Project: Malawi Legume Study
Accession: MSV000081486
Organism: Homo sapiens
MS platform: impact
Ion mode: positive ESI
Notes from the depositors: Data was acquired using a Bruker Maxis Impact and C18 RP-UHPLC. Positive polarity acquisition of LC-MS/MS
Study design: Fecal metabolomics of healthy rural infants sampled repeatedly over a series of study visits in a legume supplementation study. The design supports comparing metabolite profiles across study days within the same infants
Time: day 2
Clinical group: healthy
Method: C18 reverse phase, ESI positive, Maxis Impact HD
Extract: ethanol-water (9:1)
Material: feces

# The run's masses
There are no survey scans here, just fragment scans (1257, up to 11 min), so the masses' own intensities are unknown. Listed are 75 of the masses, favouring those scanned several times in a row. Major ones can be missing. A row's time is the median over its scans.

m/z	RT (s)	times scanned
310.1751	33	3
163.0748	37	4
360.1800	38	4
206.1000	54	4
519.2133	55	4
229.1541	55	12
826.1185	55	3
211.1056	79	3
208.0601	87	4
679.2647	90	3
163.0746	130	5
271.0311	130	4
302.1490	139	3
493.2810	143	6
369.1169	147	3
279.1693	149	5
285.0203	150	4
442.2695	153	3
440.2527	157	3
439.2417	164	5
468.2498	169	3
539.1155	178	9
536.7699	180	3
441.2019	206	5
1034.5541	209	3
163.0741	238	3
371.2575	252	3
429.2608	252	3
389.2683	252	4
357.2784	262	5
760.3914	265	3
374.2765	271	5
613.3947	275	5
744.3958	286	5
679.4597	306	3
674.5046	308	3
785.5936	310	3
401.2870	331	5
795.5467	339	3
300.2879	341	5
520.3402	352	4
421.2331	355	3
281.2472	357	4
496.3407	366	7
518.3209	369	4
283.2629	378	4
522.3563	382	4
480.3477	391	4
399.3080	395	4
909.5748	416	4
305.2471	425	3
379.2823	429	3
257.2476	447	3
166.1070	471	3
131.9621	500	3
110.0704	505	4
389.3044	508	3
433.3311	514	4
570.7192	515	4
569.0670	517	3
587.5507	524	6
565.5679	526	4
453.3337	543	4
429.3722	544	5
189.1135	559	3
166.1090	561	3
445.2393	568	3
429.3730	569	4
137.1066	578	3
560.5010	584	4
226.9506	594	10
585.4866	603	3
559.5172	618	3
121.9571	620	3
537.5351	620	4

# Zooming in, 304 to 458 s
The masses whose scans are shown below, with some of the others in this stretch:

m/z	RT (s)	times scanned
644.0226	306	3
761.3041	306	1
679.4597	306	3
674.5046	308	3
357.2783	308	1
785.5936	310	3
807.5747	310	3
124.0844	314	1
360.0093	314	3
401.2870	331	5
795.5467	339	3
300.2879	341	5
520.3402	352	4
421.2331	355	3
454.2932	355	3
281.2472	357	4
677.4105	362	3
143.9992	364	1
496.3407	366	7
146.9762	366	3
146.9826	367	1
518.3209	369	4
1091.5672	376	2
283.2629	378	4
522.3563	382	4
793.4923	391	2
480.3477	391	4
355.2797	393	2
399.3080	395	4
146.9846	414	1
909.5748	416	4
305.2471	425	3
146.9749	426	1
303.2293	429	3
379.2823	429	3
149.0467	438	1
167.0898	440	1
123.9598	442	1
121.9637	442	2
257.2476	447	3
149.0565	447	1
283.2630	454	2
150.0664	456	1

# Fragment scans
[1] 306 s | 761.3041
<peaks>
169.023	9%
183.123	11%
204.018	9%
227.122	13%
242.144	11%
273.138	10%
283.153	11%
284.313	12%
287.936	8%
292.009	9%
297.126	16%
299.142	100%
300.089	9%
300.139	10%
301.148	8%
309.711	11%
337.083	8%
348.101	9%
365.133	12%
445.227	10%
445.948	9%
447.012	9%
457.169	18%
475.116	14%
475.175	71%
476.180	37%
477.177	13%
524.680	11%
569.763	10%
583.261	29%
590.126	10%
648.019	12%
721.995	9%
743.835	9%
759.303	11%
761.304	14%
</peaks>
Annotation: C39H45N4O12+; most likely C39H44N4O12 as [M+H]+. No structure assigned. This scan alone may not settle the call.
Possible structures for C39H44N4O12 [M+H]+ (probability):
- Bilirubin glucuronide, C=CC1=C(C)C(=Cc2[nH]c(Cc3[nH]c(C=C4NC(=O)C(C)=C4C=C)c(C)c3CCC(=O)O)c(CCC(=O)OC3OC(C(=O)O)C(O)C(O)C3O)c2C)NC1=O, p=16%
- mono(glucosyluronic acid)bilirubin, C=CC1=C(C)C(=Cc2[nH]c(Cc3[nH]c(C=C4NC(=O)C(C)=C4C=C)c(C)c3CCC(=O)OC3OC(C(=O)O)C(O)C(O)C3O)c(CCC(=O)O)c2C)NC1=O, p=9%
- C=CC1=C(C)C(=CC2=NC(Cc3[nH]c(C=C4NC(=O)C(C)=C4C=C)c(C)c3CCC(=O)OC3OC(C(=O)O)C(O)C(O)C3O)C(CCC(=O)O)=C2C)NC1=O, p=4%
- C=CC1=C(C)C(=Cc2[nH]c(Cc3[nH]c(C=C4NC(=O)C(C)=C4C=C)c(C)c3CCC(=O)O)c(CCC(=O)OC3C(O)OC(C(=O)O)C(O)C3O)c2C)NC1=O, p=3%
- other, p=68%
Peak formulas, by exact mass:
- 183.123: C8H15N4O+
- 227.122: C7H19N2O6+
- 273.138: C19H17N2+
- 300.089: C16H14NO5+
- 475.116: C25H19N2O8+
- 590.126: C30H24NO12+
- 761.304: C39H45N4O12+ (precursor)

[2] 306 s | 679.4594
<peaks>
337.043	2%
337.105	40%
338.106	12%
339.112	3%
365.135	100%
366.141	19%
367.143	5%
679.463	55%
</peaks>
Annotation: Ion formula probably C33H68NaO12+. Another ion of the same compound would help confirm this.

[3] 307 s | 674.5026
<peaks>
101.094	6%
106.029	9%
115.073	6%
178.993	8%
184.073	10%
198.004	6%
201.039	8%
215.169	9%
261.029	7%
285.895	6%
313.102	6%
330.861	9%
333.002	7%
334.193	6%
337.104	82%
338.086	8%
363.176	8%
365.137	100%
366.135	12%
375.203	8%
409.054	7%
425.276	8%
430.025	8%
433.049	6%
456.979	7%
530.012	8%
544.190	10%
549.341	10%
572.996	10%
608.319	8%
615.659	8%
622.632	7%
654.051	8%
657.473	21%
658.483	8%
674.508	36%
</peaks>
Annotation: Ion formula probably C33H72NO12+. This scan alone may not settle the call.

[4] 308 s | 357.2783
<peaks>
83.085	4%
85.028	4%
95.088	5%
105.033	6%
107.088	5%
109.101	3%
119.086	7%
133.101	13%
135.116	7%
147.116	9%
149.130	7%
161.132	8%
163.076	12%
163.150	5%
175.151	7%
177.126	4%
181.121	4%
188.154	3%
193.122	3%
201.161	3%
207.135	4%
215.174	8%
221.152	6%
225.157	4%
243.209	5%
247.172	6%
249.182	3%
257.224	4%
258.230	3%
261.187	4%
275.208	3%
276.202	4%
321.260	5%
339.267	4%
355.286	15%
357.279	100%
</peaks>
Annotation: The ion is C24H37O2+.

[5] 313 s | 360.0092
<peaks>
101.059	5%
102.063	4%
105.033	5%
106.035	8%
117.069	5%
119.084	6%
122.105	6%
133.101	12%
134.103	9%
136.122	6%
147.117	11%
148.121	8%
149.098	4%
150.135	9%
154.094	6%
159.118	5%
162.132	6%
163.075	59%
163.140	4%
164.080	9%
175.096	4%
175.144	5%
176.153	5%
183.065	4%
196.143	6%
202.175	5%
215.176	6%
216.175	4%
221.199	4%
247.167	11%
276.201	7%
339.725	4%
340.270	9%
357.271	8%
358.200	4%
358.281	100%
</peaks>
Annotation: Ion formula probably C13H11N3NaO4S2+. This scan alone may not settle the call. Some main peaks are unassigned, so the spectrum may be mixed.

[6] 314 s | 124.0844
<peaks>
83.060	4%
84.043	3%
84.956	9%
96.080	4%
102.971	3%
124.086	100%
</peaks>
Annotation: Ion formula probably C4H11N3Na+. This scan alone may not settle the call.

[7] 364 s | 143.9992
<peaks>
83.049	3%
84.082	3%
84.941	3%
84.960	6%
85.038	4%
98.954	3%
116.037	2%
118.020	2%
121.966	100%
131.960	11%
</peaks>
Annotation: Likely inorganic or metal-containing ion.

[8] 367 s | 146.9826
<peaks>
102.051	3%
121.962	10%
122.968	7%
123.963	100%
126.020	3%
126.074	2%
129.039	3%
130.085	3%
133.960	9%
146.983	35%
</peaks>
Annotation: Likely inorganic or metal-containing ion.

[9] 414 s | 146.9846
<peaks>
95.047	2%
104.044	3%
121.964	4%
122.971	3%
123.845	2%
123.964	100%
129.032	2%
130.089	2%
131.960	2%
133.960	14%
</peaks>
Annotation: Likely inorganic or metal-containing ion.

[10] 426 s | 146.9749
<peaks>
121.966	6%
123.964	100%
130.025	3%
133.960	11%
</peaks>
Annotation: Likely inorganic or metal-containing ion.

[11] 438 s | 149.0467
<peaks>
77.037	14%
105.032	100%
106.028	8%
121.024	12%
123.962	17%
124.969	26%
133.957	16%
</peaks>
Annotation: Candidate ion formulas, none certain: C6H5N4O+ 0.40.

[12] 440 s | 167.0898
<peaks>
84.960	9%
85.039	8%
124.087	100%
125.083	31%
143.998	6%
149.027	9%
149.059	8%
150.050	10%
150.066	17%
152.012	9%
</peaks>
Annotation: Ion formula probably C9H12NO2+. The selected precursor is its M+1 isotope peak.

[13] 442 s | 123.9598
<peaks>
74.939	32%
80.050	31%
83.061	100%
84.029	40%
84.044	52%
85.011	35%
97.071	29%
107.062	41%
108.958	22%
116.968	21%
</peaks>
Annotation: Unassigned.

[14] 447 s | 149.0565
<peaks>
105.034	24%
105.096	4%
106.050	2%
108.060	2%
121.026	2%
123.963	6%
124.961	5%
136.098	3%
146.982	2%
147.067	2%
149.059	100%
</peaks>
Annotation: By mass alone: 106.050 C3H8NO3+.

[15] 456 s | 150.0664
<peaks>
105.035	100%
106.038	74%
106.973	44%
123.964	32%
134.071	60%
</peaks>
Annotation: Ion formula probably C6H13O2S+. The selected precursor is its M+1 isotope peak.

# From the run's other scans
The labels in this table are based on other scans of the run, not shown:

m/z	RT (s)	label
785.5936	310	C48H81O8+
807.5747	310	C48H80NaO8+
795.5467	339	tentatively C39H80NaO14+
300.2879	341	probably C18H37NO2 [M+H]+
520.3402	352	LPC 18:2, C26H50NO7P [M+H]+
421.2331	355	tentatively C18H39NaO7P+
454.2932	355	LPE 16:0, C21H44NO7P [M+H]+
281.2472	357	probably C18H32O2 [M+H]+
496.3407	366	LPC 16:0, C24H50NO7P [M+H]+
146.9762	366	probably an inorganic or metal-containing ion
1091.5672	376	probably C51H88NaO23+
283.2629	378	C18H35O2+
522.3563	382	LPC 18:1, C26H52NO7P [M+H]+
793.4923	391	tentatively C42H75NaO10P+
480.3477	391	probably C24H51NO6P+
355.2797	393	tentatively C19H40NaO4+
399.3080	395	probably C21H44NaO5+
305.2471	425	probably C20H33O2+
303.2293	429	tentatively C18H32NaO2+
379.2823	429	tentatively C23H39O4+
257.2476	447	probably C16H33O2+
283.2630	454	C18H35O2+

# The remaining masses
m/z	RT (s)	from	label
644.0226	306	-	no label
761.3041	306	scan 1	probably C39H44N4O12 [M+H]+
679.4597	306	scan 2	tentatively C33H68NaO12+
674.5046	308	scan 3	tentatively C33H72NO12+
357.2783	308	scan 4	probably C24H37O2+
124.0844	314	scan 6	tentatively C4H11N3Na+
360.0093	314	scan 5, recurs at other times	tentatively C13H11N3NaO4S2+ (the spectrum may be mixed) (perhaps background, or a peak's tail)
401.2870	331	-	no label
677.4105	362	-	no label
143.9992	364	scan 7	probably an inorganic or metal-containing ion
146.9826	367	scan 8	probably an inorganic or metal-containing ion
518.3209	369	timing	probably [M+Na]+ of the molecule that gives 496.3407 (LPC 16:0)
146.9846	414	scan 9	probably an inorganic or metal-containing ion
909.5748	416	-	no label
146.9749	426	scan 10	probably an inorganic or metal-containing ion
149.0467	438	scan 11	no label
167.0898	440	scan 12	perhaps an isotope peak of C9H12NO2+
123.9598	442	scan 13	no label
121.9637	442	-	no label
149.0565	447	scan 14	no label
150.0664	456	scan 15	perhaps an isotope peak of C6H13O2S+

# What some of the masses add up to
- At 366 s, 2 masses probably come from one molecule, LPC 16:0 (C24H50NO7P): 496.3407 [M+H]+ and 518.3209 [M+Na]+.